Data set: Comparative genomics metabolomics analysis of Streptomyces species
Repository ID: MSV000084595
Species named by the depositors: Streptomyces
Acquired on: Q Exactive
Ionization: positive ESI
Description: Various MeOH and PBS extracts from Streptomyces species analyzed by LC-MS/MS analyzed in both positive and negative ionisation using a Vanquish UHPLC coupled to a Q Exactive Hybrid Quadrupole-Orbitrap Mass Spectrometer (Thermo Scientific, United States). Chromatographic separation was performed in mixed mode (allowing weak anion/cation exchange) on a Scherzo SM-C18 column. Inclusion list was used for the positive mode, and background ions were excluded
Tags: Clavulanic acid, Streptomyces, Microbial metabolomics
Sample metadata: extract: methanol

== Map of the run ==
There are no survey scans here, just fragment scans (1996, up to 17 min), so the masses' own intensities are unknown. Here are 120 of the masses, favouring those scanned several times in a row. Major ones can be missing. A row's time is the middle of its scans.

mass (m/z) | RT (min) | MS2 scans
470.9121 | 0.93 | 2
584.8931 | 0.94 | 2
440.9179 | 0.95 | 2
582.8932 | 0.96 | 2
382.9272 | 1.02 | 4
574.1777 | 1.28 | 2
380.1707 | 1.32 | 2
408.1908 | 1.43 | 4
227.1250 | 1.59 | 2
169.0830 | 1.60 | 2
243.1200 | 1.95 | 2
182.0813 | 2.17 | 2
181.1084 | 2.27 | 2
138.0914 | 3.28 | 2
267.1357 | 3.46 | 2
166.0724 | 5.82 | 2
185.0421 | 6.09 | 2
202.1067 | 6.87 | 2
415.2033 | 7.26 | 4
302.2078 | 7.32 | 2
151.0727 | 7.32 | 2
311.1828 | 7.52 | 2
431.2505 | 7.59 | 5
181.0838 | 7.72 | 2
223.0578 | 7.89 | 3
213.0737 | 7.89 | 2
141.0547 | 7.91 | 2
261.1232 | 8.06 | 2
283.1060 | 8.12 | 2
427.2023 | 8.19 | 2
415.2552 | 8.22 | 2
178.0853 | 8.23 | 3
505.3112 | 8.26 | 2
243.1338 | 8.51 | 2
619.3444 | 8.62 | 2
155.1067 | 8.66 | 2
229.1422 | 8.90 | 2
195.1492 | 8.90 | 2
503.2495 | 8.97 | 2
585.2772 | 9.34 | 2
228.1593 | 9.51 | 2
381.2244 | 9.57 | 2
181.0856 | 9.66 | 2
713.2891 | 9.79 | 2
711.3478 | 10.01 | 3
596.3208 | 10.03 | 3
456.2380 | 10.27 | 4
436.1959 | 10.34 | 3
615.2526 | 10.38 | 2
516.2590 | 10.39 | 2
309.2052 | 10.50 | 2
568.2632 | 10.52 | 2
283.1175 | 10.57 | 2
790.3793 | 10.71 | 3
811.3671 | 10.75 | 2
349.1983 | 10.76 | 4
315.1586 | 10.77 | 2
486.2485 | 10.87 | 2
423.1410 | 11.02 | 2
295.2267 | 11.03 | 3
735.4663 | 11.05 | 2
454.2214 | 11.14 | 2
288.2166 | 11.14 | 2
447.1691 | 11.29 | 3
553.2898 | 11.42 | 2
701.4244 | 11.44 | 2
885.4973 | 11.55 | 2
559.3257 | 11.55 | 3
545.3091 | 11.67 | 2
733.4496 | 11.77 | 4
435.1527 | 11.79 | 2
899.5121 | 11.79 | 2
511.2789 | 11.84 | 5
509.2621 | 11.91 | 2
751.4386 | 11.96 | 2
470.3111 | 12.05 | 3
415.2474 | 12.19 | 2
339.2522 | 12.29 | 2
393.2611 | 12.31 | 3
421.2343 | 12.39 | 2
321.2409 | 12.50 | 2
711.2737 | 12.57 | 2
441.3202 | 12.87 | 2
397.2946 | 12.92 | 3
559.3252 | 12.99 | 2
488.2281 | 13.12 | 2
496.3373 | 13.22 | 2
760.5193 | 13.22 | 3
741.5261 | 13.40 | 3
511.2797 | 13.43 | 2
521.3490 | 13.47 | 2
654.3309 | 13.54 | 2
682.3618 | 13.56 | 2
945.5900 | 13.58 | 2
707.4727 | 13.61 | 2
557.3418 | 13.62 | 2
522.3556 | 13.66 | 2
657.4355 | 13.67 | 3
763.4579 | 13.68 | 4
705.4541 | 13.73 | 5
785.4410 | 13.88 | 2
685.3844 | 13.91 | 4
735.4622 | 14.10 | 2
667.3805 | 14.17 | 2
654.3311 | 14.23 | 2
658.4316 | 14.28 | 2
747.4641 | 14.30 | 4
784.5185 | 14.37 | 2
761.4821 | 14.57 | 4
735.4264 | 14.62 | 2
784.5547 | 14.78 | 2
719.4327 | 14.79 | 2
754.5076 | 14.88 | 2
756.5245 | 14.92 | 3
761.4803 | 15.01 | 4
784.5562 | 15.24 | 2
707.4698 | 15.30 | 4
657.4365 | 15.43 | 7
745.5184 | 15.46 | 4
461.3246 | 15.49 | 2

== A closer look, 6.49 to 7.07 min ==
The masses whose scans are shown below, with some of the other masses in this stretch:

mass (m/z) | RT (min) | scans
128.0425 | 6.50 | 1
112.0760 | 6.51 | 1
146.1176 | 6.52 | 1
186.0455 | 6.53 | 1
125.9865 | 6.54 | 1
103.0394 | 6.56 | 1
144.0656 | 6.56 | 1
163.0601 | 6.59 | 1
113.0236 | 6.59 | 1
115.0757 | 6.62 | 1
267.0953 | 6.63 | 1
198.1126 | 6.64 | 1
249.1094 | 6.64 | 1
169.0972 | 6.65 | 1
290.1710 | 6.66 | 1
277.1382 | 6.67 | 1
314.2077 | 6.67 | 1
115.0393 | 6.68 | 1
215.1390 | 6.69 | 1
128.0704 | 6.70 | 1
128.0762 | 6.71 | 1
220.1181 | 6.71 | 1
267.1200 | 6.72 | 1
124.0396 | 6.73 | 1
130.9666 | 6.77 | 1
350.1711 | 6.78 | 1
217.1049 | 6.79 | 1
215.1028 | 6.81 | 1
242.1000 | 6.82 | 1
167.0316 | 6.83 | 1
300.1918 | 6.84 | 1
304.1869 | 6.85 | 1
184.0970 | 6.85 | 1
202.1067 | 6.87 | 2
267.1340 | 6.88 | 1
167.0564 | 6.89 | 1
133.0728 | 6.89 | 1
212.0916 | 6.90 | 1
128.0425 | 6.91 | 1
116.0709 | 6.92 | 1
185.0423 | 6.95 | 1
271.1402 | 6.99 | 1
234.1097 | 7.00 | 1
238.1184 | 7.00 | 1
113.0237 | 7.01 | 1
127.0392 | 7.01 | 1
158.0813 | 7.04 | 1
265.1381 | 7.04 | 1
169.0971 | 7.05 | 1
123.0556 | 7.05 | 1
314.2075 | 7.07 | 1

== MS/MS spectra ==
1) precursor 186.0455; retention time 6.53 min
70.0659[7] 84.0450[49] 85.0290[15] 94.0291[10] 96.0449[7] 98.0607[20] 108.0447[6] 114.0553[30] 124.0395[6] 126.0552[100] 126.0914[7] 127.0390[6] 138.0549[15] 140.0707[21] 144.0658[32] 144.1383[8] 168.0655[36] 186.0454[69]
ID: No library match. No confident formula. Small ions: 140.0707 C7H10NO2+, 138.0549 C7H8NO2+, 126.0552 C6H8NO2+, 124.0395 C6H6NO2+, 114.0553 C5H8NO2+, 108.0447 C6H6NO+, 98.0607 C5H8NO+.

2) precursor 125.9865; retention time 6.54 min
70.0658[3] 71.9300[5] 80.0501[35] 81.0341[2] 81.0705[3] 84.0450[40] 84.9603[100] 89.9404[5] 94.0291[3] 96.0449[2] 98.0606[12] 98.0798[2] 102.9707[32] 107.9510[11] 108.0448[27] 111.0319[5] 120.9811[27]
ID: Probably not a sample metabolite as such: calcium adduct ion, CaC3H4NO2+.

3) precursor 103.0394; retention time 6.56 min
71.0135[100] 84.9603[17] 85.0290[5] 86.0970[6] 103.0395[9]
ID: Ion formula probably C4H7O3+.
Fragment ions: m/z 103.0395 C4H7O3+ (precursor); m/z 85.0290 C4H5O2+ loss of H2O; m/z 71.0135 C3H3O2+ loss of CH4O

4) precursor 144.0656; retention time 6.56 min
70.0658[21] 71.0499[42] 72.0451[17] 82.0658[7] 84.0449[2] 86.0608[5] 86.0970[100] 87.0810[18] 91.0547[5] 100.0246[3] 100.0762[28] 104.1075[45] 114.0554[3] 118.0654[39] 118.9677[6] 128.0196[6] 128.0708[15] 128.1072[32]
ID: The ion is C6H10NO3+. This scan alone may not settle the call. Much of the strong signal is not assigned to this ion.

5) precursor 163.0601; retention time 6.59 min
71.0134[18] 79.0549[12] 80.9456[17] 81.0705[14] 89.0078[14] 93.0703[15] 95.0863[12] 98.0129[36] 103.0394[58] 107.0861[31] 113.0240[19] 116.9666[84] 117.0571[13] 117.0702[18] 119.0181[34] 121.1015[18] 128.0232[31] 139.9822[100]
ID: Ion formula probably C6H11O5+. Much of the strong signal is not assigned to this ion.

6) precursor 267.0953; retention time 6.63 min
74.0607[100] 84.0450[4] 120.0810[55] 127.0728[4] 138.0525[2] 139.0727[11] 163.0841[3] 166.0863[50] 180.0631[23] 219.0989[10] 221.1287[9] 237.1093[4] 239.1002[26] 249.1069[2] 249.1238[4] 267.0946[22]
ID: Ion C10H16N2NaO5+, likely [M+Na]+ of C10H16N2O5; structure open. This ion alone may not settle the call.
Fragment ions: m/z 267.0946 C10H16N2NaO5+ (precursor); m/z 239.1002 C9H16N2NaO4+ loss of CO; m/z 219.0989 C8H15N2O5+ loss of C2HNa; m/z 180.0631 C7H11NNaO3+ loss of C3H5NO2; m/z 166.0863 C9H12NO2+ loss of CH4NNaO3; m/z 139.0727 C6H12NaO2+ loss of C4H4N2O3; m/z 120.0810 C8H10N+ loss of C2H6NNaO5; m/z 74.0607 C3H8NO+ loss of C7H8NNaO4

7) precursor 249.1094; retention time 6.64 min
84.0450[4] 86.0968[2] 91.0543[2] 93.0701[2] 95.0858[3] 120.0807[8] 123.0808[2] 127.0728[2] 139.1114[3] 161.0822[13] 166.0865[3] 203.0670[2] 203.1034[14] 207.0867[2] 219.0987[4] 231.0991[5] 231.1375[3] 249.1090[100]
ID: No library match. No confident formula. Losses from the precursor: H2O to 231.0991, CH2O to 219.0987, CH2O2 to 203.1034, C2H6O to 203.0670. Small ions: 161.0822 C8H9N4+, 123.0808 C8H11O+, 120.0807 C8H10N+, 95.0858 C7H11+, 93.0701 C7H9+, 91.0543 C7H7+, 86.0968 C5H12N+, 84.0450 C4H6NO+. Commonly read as 120.0807 (phenylalanine immonium), 84.0450 (glutamate or glutamine fragment), though other structures fit.

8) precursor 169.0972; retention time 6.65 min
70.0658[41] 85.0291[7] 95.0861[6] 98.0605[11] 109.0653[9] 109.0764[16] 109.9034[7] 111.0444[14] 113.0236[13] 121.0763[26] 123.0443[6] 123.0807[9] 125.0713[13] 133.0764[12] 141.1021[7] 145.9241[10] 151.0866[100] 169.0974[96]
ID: Tentatively Cyclo(-Ala-Pro), CC1N=C(O)C2CCCN2C1=O (C8H12N2O2, [M+H]+).
Fragment ions: m/z 169.0974 C8H13N2O2+ (precursor); m/z 151.0866 C8H11N2O+ loss of H2O; m/z 141.1021 C7H13N2O+ loss of CO; m/z 133.0764 C8H9N2+ loss of 2 H2O; m/z 125.0713 C6H9N2O+ loss of C2H4O; m/z 123.0443 C7H7O2+ loss of CH6N2; m/z 121.0763 C7H9N2+ loss of CH4O2; m/z 111.0444 C6H7O2+ loss of C2H6N2; m/z 109.0764 C6H9N2+ loss of C2H4O2; m/z 109.0653 C7H9O+ loss of CH4N2O; m/z 98.0605 C5H8NO+ loss of C3H5NO; m/z 95.0861 C7H11+ loss of CH2N2O2; m/z 85.0291 C4H5O2+ loss of C4H8N2; m/z 70.0658 C4H8N+ loss of C4H5NO2
Candidates for C8H12N2O2 [M+H]+, with the chance of each: Cyclo(-Ala-Pro), CC1N=C(O)C2CCCN2C1=O, p=0.51; N-ethenyl-N-[2-[ethenyl(formyl)amino]ethyl]formamide, C=CN(C=O)CCN(C=C)C=O, p=0.03; 3-[2-[[(Z)-3-oxoprop-1-enyl]amino]ethylamino]prop-2-enal, O=CC=CNCCNC=CC=O, p=0.03; something else, p=0.43

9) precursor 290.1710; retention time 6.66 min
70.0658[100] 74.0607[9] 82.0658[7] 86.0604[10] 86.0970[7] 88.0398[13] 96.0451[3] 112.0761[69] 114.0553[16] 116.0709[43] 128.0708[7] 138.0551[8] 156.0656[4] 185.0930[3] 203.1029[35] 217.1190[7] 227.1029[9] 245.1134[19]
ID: Ion formula probably C12H24N3O5+.
Fragment ions: m/z 245.1134 C10H17N2O5+ loss of C2H7N; m/z 227.1029 C10H15N2O4+; m/z 217.1190 C9H17N2O4+ loss of C3H7NO; m/z 203.1029 C8H15N2O4+ loss of C4H9NO; m/z 138.0551 C7H8NO2+; m/z 128.0708 C6H10NO2+ loss of C6H14N2O3; m/z 116.0709 C5H10NO2+ loss of C7H14N2O3; m/z 114.0553 C5H8NO2+ loss of C7H16N2O3; m/z 112.0761 C6H10NO+ loss of C6H14N2O4; m/z 88.0398 C3H6NO2+; m/z 86.0970 C5H12N+; m/z 86.0604 C4H8NO+; m/z 82.0658 C5H8N+; m/z 74.0607 C3H8NO+; m/z 70.0658 C4H8N+

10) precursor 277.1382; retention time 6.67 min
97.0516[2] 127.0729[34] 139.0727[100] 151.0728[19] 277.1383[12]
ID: Ion formula probably C8H13N12+. This ion alone may not settle the call.

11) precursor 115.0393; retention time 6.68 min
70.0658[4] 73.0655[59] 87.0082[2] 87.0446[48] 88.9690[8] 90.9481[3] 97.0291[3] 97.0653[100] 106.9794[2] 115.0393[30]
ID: The ion is C5H7O3+. This scan alone may not settle the call. Much of the strong signal is not assigned to this ion.

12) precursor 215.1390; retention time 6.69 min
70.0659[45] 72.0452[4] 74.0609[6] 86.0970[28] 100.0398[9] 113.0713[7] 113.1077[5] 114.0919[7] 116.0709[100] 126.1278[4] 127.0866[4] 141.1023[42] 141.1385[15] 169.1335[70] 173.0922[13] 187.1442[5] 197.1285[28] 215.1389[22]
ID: Ion C10H19N2O3+, likely [M+H]+ of C10H18N2O3; structure open. Likely class: Carboxylic acids and derivatives.
Fragment ions: m/z 215.1389 C10H19N2O3+ (precursor); m/z 197.1285 C10H17N2O2+ loss of H2O; m/z 187.1442 C9H19N2O2+ loss of CO; m/z 173.0922 C7H13N2O3+ loss of C3H6; m/z 169.1335 C9H17N2O+ loss of CH2O2; m/z 141.1385 C8H17N2+ loss of C2H2O3; m/z 141.1023 C7H13N2O+ loss of C3H6O2; m/z 127.0866 C6H11N2O+ loss of C4H8O2; m/z 126.1278 C8H16N+ loss of C2H3NO3; m/z 116.0709 C5H10NO2+ loss of C5H9NO; m/z 114.0919 C6H12NO+ loss of C4H7NO2; m/z 113.1077 C6H13N2+ loss of C4H6O3; m/z 113.0713 C5H9N2O+ loss of C5H10O2; m/z 100.0398 C4H6NO2+ loss of C6H13NO; m/z 86.0970 C5H12N+ loss of C5H7NO3; m/z 74.0609 C3H8NO+ loss of C7H11NO2; m/z 70.0659 C4H8N+ loss of C6H11NO3

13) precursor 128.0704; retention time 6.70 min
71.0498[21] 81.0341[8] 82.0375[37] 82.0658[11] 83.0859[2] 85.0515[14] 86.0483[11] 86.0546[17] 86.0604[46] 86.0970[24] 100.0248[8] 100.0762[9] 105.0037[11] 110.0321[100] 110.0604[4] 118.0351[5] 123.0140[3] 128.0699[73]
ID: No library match. No confident formula. Losses from the precursor: C2H2O to 86.0604, CH2O2 to 82.0658. Small ions: 100.0762 C5H10NO+, 86.0604 C4H8NO+, 82.0658 C5H8N+, 81.0341 C5H5O+, 71.0498 C4H7O+.

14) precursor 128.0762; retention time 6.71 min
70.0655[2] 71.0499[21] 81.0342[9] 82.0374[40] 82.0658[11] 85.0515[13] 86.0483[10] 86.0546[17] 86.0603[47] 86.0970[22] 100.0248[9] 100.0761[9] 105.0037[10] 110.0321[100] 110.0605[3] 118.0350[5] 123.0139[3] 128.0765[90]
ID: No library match. No confident formula.

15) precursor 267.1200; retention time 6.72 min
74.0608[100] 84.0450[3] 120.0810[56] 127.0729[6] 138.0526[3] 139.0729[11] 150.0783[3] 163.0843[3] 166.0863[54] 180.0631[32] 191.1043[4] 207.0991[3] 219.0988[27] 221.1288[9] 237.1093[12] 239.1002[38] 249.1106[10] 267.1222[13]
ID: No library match. No confident formula. Losses from the precursor: H2O to 249.1106, CH2O to 237.1093. Small ions: 120.0810 C8H10N+, 74.0608 C3H8NO+. Commonly read as 120.0810 (phenylalanine immonium), though other structures fit.

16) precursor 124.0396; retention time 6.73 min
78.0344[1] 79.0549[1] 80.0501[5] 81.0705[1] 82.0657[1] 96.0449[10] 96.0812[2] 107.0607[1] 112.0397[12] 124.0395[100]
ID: Ion C6H6NO2+, likely [M+H]+ of C6H5NO2; structure open.
Fragment ions: m/z 124.0395 C6H6NO2+ (precursor); m/z 96.0449 C5H6NO+ loss of CO; m/z 80.0501 C5H6N+ loss of CO2; m/z 78.0344 C5H4N+ loss of CH2O2

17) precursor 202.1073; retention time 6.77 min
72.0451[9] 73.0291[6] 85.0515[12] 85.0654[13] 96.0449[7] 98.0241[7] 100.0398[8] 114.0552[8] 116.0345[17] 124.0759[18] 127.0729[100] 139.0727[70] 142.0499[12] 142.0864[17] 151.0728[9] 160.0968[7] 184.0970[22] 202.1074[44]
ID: The ion is C9H16NO4+. This scan alone may not settle the call. Much of the strong signal is not assigned to this ion.

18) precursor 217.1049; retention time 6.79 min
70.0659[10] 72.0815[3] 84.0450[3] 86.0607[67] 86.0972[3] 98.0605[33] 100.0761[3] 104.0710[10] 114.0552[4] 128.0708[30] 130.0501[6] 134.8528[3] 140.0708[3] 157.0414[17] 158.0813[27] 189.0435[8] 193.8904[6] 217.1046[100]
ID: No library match. No confident formula. Small ions: 158.0813 C7H12NO3+, 98.0605 C5H8NO+, 86.0607 C4H8NO+.

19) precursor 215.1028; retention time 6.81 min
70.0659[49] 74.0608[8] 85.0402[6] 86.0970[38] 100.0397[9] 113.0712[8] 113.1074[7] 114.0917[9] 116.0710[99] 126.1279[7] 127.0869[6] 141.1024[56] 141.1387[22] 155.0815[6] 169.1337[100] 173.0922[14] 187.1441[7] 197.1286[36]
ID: Ion C9H15N2O4+, likely [M+H]+ of C9H14N2O4; structure open. Likely class: Carboxylic acids and derivatives.
Fragment ions: m/z 173.0922 C7H13N2O3+ loss of C2H2O; m/z 155.0815 C7H11N2O2+ loss of C2H4O2; m/z 141.1024 C7H13N2O+ loss of C2H2O3; m/z 127.0869 C6H11N2O+ loss of C3H4O3; m/z 116.0710 C5H10NO2+ loss of C4H5NO2; m/z 114.0917 C6H12NO+ loss of C3H3NO3; m/z 113.1074 C6H13N2+ loss of C3H2O4; m/z 113.0712 C5H9N2O+ loss of C4H6O3; m/z 100.0397 C4H6NO2+ loss of C5H9NO2; m/z 86.0970 C5H12N+ loss of C4H3NO4; m/z 85.0402 C3H5N2O+ loss of C6H10O3; m/z 74.0608 C3H8NO+ loss of C6H7NO3; m/z 70.0659 C4H8N+ loss of C5H7NO4
Candidates for C9H14N2O4 [M+H]+, with the chance of each: 1-(2-acetamidoacetyl)pyrrolidine-2-carboxylic acid, CC(=O)NCC(=O)N1CCCC1C(=O)O, p=0.39; something else, p=0.61

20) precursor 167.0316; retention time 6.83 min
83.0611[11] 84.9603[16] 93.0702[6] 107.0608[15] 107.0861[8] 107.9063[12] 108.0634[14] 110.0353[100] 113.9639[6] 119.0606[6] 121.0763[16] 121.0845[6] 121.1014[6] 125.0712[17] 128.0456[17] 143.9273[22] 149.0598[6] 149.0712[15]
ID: Ion formula probably C6H8NaO4+. This ion alone may not settle the call.

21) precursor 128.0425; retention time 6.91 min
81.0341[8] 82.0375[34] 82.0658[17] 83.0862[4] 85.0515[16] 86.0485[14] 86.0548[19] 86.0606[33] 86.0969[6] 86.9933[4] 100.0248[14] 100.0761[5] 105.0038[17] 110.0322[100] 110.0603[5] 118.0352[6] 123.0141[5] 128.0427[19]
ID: Ion formula probably C6H7O3+. The selected precursor is its M+1 isotope peak.

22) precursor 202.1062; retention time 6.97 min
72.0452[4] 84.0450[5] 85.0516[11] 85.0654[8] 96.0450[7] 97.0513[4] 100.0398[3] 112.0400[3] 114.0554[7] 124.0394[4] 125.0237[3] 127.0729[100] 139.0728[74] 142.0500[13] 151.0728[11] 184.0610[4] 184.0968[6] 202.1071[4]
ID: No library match. No confident formula. Small ions: 142.0500 C6H8NO3+, 114.0554 C5H8NO2+, 96.0450 C5H6NO+, 85.0654 C5H9O+, 84.0450 C4H6NO+.

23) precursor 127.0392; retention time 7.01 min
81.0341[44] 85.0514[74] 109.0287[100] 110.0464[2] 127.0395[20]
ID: The ion is C6H7O3+. Likely class: Phenols.
Fragment ions: m/z 127.0395 C6H7O3+ (precursor); m/z 109.0287 C6H5O2+ loss of H2O; m/z 81.0341 C5H5O+ loss of CH2O2

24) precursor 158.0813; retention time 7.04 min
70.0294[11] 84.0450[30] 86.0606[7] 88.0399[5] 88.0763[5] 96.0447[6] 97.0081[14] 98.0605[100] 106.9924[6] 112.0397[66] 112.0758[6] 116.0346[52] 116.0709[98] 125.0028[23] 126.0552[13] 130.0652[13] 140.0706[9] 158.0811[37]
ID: The ion is C7H12NO3+.
Fragment ions: m/z 158.0811 C7H12NO3+ (precursor); m/z 140.0706 C7H10NO2+ loss of H2O; m/z 126.0552 C6H8NO2+ loss of CH4O; m/z 116.0709 C5H10NO2+ loss of C2H2O; m/z 116.0346 C4H6NO3+ loss of C3H6; m/z 112.0758 C6H10NO+ loss of CH2O2; m/z 112.0397 C5H6NO2+ loss of C2H6O; m/z 98.0605 C5H8NO+ loss of C2H4O2; m/z 96.0447 C5H6NO+ loss of C2H6O2; m/z 88.0763 C4H10NO+ loss of C3H2O2; m/z 88.0399 C3H6NO2+ loss of C4H6O; m/z 86.0606 C4H8NO+ loss of C3H4O2; m/z 84.0450 C4H6NO+ loss of C3H6O2; m/z 70.0294 C3H4NO+ loss of C4H8O2

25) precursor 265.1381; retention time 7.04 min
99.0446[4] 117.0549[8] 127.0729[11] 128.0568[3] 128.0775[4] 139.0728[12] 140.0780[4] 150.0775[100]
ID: Ion C7H13N12+, likely [M+H]+ of C7H12N12; structure open.
Candidates for C7H12N12 [M+H]+, with the chance of each: Nc1nc(N)nc(NCNc2nc(N)nc(N)n2)n1, p=0.60; something else, p=0.40

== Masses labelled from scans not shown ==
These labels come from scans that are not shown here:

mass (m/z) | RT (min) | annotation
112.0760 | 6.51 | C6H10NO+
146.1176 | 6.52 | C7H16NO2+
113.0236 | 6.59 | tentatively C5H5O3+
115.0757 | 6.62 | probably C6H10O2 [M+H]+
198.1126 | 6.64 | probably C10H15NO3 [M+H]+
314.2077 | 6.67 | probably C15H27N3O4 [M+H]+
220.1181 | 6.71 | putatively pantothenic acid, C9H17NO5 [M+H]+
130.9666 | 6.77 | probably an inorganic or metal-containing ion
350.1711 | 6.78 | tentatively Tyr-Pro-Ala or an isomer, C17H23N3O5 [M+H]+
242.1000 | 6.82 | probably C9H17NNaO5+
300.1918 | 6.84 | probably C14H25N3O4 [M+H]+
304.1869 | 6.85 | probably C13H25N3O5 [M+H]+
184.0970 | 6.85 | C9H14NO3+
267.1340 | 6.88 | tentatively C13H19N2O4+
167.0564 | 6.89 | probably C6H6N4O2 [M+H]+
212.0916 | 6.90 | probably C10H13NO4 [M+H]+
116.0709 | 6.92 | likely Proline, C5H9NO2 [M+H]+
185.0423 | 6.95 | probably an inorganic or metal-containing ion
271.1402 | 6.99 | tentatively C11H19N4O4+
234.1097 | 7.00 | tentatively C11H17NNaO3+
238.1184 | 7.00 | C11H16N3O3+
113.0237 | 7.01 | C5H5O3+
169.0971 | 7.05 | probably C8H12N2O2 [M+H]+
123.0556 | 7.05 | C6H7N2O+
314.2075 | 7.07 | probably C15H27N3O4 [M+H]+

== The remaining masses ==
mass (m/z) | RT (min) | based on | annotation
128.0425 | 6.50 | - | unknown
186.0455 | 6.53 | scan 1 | unknown
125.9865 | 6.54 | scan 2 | probably a calcium adduct ion
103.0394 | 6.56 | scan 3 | tentatively C4H7O3+
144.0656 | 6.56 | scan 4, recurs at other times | probably C6H10NO3+ (the spectrum may be mixed) (perhaps background, or a peak's tail)
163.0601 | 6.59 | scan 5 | tentatively C6H11O5+ (the spectrum may be mixed)
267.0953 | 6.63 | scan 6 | probably C10H16N2O5 [M+Na]+
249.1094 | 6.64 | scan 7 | unknown
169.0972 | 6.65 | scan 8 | tentatively Cyclo(-Ala-Pro), C8H12N2O2 [M+H]+
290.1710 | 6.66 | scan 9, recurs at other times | tentatively C12H24N3O5+ (perhaps background, or a peak's tail)
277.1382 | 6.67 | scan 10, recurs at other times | tentatively C8H13N12+ (perhaps background, or a peak's tail)
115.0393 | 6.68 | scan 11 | probably C5H7O3+ (the spectrum may be mixed)
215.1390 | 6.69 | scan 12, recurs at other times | probably C10H18N2O3 [M+H]+ (perhaps background, or a peak's tail)
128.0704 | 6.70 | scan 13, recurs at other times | unknown (perhaps background, or a peak's tail)
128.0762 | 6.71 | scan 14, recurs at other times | unknown (perhaps background, or a peak's tail)
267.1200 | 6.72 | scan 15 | unknown
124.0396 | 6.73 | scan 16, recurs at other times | probably C6H5NO2 [M+H]+ (perhaps background, or a peak's tail)
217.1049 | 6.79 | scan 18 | unknown
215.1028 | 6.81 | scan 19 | probably C9H14N2O4 [M+H]+
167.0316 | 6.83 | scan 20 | tentatively C6H8NaO4+
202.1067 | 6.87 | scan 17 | probably C9H16NO4+ (the spectrum may be mixed)
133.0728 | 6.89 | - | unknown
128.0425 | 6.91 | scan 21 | perhaps an isotope peak of C6H7O3+
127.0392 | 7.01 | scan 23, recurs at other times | C6H7O3+ (perhaps background, or a peak's tail)
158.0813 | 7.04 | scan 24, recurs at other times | C7H12NO3+ (perhaps background, or a peak's tail)
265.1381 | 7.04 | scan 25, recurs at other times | probably C7H12N12 [M+H]+ (perhaps background, or a peak's tail)